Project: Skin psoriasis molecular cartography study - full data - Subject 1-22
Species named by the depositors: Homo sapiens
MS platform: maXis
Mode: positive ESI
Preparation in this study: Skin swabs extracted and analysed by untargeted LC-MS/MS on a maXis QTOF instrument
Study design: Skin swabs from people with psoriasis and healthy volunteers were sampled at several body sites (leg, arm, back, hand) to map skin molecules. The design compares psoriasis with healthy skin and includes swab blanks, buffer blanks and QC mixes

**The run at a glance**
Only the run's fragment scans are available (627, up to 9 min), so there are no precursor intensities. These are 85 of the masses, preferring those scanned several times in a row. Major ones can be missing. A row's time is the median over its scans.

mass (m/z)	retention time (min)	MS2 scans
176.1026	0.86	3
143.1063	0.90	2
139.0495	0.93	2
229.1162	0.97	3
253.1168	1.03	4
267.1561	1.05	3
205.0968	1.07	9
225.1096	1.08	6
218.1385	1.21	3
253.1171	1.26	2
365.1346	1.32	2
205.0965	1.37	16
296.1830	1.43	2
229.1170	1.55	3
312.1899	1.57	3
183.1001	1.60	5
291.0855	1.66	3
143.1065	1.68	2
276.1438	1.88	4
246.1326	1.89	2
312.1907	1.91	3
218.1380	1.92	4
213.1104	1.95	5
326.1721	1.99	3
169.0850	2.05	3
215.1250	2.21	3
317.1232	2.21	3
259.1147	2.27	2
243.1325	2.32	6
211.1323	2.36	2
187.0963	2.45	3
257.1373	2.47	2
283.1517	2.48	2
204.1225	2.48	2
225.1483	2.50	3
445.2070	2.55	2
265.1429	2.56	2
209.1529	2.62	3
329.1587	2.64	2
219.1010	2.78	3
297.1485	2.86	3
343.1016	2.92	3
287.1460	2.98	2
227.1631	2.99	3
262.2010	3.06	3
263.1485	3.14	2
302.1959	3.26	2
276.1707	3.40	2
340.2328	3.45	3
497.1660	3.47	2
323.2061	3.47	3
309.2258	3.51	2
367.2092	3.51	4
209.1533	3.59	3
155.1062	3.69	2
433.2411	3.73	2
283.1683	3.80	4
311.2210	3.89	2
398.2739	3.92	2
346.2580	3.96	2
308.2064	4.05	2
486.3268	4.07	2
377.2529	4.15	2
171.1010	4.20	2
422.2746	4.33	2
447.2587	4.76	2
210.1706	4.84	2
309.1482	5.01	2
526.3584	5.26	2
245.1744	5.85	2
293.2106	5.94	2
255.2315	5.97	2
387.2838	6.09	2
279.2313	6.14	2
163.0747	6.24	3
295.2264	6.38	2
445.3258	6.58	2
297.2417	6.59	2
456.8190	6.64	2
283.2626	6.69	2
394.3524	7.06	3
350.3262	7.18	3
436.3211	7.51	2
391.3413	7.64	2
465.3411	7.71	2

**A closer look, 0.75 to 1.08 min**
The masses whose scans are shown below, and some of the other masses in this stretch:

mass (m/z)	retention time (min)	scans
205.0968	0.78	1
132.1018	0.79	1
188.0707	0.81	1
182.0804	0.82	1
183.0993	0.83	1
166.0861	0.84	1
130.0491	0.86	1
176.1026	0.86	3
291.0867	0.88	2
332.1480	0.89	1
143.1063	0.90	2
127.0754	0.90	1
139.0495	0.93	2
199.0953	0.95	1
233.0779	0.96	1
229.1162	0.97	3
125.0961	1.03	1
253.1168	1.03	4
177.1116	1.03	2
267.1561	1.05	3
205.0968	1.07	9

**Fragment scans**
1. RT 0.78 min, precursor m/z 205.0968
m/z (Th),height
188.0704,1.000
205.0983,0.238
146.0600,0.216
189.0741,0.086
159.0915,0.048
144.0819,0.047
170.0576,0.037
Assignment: Level 2: Tryptophan | C11H12N2O2 | [M+H]+ | C(c1c[nH]c2ccccc12)C(N)C(=O)O Alternative with the same formula: O=C(O)CNCc1c[nH]c2ccccc12.
Peaks:
  m/z 146.0600 C9H8NO+ (C2H5NO lost)
  m/z 159.0915 C10H11N2+ (CH2O2 lost)
  m/z 188.0704 C11H10NO2+ (NH3 lost)
  m/z 205.0983 C11H13N2O2+ precursor

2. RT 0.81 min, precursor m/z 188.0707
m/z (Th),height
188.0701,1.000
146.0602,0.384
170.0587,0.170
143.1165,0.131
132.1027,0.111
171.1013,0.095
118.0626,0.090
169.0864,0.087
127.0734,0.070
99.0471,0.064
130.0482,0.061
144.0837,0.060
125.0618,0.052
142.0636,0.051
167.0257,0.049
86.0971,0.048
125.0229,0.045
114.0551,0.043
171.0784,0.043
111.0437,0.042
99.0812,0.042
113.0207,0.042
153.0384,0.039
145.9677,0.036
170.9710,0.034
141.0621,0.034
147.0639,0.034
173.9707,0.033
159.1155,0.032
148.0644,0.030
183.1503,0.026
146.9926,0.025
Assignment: Appears at about the same time as scan 1, and together they fit one molecule, C11H12N2O2, as [M+H]+ there and [M+H-NH3]+ here. So this ion is probably C11H10NO2+.

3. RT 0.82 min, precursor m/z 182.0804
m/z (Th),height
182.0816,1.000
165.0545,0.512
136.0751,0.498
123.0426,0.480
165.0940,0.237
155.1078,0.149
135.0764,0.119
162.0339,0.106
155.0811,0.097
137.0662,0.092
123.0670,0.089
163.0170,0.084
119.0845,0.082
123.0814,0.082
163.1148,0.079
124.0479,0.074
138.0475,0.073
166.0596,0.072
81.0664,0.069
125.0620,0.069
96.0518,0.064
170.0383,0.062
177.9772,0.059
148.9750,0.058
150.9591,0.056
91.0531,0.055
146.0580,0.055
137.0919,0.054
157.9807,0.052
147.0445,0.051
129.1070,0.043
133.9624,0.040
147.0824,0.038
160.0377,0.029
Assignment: Likely formula C9H11NO3 ([M+H]+, ion C9H12NO3+).

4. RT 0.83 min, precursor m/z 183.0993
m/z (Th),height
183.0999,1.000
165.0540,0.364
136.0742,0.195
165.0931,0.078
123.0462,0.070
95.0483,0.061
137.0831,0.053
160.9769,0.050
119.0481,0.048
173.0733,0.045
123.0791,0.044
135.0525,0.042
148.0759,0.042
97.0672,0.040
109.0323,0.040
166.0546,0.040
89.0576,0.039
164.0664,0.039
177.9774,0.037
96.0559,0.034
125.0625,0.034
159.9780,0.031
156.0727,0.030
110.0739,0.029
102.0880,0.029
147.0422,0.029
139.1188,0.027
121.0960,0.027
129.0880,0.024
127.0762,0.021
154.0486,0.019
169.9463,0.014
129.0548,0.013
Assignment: Precursor loses C2H4O2 to 123.0791. By mass alone: 127.0762 C7H11O2+.

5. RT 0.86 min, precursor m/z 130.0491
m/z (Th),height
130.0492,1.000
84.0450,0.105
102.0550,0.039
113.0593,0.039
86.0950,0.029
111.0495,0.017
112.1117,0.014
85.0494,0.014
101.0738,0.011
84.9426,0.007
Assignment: Likely formula C5H7NO3 ([M+H]+, ion C5H8NO3+). (p = 0.75).
Peaks:
  m/z 84.0450 C4H6NO+ (CH2O2 lost)
  m/z 102.0550 C4H8NO2+ (CO lost)
  m/z 130.0492 C5H8NO3+ precursor
Structure candidates for C5H7NO3 [M+H]+, most likely first:
  1-Pyrroline-4-hydroxy-2-carboxylate, O=C(O)C1=NCC(O)C1: 0.12
  4-Oxoproline, O=C1CNC(C(=O)O)C1: 0.04
  none of these: 0.84

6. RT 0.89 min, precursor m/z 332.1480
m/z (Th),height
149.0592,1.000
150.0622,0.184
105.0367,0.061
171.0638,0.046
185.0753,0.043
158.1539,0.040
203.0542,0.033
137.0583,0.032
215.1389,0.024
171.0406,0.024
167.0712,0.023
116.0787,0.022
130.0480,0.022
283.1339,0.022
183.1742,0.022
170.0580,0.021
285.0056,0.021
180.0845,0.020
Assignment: [M+NH4]+ of C18H18O5; a weak lead is Diethylene glycol dibenzoate, O=C(OCCOCCOC(=O)c1ccccc1)c1ccccc1 or something close to it. (p = 0.53).
Peaks:
  m/z 149.0592 C9H9O2+ (C9H13NO3 lost)
  m/z 171.0638 C8H11O4+ (C10H11NO lost)
Structure candidates for C18H18O5 [M+NH4]+, most likely first:
  Diethylene glycol dibenzoate, O=C(OCCOCCOC(=O)c1ccccc1)c1ccccc1: 0.37
  none of these: 0.63

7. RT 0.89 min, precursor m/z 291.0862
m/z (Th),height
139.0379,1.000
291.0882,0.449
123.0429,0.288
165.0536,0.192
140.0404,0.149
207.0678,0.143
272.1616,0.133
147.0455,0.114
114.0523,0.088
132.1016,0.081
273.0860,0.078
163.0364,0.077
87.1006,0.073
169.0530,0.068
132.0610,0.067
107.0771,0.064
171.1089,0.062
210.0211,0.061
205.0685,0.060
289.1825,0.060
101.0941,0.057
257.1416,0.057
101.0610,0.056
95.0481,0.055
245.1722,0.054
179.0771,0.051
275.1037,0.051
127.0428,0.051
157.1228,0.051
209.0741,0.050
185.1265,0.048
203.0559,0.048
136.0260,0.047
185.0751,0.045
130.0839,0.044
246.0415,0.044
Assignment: [M+H]+ of C15H14O6; a weak lead is epicatechin, Oc1cc(O)c2c(c1)OC(c1ccc(O)c(O)c1)C(O)C2 or something close to it. (p = 0.56).
Peaks:
  m/z 95.0481 C6H7O+ (C9H8O5 lost)
  m/z 123.0429 C7H7O2+ (C8H8O4 lost)
  m/z 139.0379 C7H7O3+ (C8H8O3 lost)
  m/z 165.0536 C9H9O3+ (C6H6O3 lost)
  m/z 203.0559 C8H11O6+ (C7H4 lost)
  m/z 291.0882 C15H15O6+ precursor
Structure candidates for C15H14O6 [M+H]+, most likely first:
  epicatechin, Oc1cc(O)c2c(c1)OC(c1ccc(O)c(O)c1)C(O)C2: 0.26
  O=C1C=CC(C2Oc3cc(O)cc(O)c3CC2O)CC1=O: 0.04
  3`,4,4`,5,7-Pentahydroxyflavan, Oc1cc(O)c2c(c1)OC(c1ccc(O)c(O)c1)CC2O: 0.04
  none of these: 0.66

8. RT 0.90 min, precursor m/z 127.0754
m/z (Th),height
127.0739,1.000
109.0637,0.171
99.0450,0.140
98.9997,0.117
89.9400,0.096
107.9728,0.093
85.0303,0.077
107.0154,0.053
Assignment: Likely formula C7H10O2 ([M+H]+, ion C7H11O2+).

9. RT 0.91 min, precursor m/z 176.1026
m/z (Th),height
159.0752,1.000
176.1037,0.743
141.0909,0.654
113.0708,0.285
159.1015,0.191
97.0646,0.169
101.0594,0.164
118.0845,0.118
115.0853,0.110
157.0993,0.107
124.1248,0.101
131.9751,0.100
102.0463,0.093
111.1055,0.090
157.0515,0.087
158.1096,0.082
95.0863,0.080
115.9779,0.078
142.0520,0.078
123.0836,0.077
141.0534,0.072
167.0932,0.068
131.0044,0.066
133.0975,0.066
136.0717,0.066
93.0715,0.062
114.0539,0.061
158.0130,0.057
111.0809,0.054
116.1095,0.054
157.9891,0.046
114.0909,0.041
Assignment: Likely formula C6H13N3O3 ([M+H]+, ion C6H14N3O3+). A better scan would help confirm this. (p = 0.90).
Peaks:
  m/z 101.0594 C5H9O2+ (CH5N3O lost)
  m/z 113.0708 C5H9N2O+ (CH5NO2 lost)
  m/z 114.0539 C5H8NO2+ (CH6N2O lost)
  m/z 115.0853 C5H11N2O+ (CH3NO2 lost)
  m/z 133.0975 C5H13N2O2+ (HNCO lost)
  m/z 136.0717 C3H10N3O3+ (C3H4 lost)
  m/z 159.0752 C6H11N2O3+ (NH3 lost)
  m/z 176.1037 C6H14N3O3+ precursor

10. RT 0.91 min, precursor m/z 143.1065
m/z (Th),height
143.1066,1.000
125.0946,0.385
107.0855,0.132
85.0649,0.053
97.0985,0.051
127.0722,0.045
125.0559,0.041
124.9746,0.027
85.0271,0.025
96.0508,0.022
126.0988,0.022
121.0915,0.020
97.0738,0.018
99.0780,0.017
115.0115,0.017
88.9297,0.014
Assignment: Likely formula C8H14O2 ([M+H]+, ion C8H15O2+). A better scan would help confirm this. (p = 0.80).
Peaks:
  m/z 85.0271 C4H5O2+ (C4H10 lost)
  m/z 85.0649 C5H9O+ (C3H6O lost)
  m/z 107.0855 C8H11+ (2 H2O lost)
  m/z 125.0946 C8H13O+ (H2O lost)
  m/z 143.1066 C8H15O2+ precursor
Structure candidates for C8H14O2 [M+H]+, most likely first:
  3-hydroxy-2,2,3-trimethylcyclopentan-1-one, CC1(O)CCC(=O)C1(C)C: 0.13
  CCCC1CCCC(=O)O1: 0.10
  1,5-dimethyl-6,7-dioxabicyclo[3.2.1]octane, CC12CCCC(C)(C1)OO2: 0.06
  gamma-Octanolactone, CCCCC1CCC(=O)O1: 0.04
  none of these: 0.67

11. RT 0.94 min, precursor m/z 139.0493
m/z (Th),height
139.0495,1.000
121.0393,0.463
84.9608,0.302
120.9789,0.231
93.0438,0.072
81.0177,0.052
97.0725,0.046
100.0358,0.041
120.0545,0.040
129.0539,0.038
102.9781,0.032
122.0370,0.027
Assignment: Ion formula C6H7N2O2+; adduct and structure open. A better scan would help confirm this.

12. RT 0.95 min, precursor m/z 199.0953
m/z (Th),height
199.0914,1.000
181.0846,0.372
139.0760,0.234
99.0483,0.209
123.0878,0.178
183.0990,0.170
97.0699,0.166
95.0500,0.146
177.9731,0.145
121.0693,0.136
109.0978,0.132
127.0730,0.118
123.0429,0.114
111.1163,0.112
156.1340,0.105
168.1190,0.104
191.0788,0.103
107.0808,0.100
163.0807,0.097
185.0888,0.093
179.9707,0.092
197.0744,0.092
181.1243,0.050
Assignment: Precursor loses H2O to 181.0846. By mass alone: 111.1163 C8H15+, 107.0808 C3H11N2O2+.

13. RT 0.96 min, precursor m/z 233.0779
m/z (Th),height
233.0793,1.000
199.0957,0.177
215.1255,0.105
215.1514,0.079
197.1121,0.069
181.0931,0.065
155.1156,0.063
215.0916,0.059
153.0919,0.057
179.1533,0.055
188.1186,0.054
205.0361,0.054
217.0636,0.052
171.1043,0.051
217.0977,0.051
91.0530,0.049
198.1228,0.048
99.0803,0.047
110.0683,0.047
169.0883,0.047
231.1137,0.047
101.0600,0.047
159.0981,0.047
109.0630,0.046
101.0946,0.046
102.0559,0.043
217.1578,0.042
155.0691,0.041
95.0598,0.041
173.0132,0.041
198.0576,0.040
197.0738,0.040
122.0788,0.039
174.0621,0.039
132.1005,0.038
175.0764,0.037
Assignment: By mass alone: 153.0919 C9H13O2+, 102.0559 C4H8NO2+, 95.0598 C5H7N2+.

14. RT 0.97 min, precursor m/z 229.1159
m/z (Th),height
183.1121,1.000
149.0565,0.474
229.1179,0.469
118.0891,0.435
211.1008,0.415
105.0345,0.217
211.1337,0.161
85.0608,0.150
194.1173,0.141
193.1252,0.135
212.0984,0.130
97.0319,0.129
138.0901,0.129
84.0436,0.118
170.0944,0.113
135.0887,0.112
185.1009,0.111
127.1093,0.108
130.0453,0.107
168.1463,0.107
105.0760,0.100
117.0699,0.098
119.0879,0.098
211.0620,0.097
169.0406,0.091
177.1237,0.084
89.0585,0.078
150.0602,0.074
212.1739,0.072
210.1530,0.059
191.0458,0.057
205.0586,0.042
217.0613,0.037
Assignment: By mass alone: 89.0585 C4H9O2+.

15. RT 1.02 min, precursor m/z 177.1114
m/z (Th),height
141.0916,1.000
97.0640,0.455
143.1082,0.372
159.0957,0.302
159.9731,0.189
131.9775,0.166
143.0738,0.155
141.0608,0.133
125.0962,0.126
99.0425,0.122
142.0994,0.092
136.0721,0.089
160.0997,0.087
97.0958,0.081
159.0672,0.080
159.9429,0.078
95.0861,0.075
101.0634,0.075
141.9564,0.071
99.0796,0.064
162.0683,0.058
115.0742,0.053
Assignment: Ion formula C8H17O4+; adduct and structure open. A better scan would help confirm this.

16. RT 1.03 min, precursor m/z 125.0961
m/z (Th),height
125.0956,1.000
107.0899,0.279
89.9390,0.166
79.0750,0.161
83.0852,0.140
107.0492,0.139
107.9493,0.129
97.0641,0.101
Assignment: Ion formula C8H13O+; adduct and structure open.

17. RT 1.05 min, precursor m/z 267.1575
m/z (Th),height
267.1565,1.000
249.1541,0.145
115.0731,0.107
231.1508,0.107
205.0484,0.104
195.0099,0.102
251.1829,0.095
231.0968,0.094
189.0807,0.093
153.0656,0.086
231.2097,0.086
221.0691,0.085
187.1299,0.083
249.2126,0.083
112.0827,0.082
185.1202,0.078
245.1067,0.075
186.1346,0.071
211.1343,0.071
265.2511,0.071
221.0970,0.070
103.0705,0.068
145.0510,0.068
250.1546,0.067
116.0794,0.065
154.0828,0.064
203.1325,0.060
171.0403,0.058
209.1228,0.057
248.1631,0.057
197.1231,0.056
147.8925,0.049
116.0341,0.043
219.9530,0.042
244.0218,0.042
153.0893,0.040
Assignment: Best ion formula, uncertain: C15H23O4+. A better scan would help confirm this.

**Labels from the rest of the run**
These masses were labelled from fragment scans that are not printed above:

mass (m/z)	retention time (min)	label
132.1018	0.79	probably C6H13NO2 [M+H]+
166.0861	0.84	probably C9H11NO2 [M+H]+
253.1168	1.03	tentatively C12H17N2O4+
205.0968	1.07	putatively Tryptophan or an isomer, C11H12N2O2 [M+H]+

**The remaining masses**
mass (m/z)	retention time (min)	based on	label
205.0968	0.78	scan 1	putatively Tryptophan or an isomer, C11H12N2O2 [M+H]+
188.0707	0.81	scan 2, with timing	probably [M+H-NH3]+ of the molecule that gives 205.0968 (putatively Tryptophan or an isomer)
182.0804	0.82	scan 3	probably C9H11NO3 [M+H]+
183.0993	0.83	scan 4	no label
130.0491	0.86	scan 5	probably C5H7NO3 [M+H]+
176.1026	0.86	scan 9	probably C6H13N3O3 [M+H]+
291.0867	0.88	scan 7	tentatively epicatechin or an isomer, C15H14O6 [M+H]+
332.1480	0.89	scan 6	tentatively Diethylene glycol dibenzoate or an isomer, C18H18O5 [M+NH4]+, usually a lab contaminant
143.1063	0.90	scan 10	probably C8H14O2 [M+H]+
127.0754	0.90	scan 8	probably C7H10O2 [M+H]+
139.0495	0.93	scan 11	probably C6H7N2O2+
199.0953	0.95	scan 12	no label
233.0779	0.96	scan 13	no label
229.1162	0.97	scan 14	no label
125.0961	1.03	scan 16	probably C8H13O+
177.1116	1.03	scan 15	probably C8H17O4+
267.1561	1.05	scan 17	tentatively C15H23O4+

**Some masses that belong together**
- At 0.78 min, 2 masses probably come from one molecule, putatively Tryptophan or an isomer (C11H12N2O2): 205.0968 [M+H]+ and 188.0707 [M+H-NH3]+.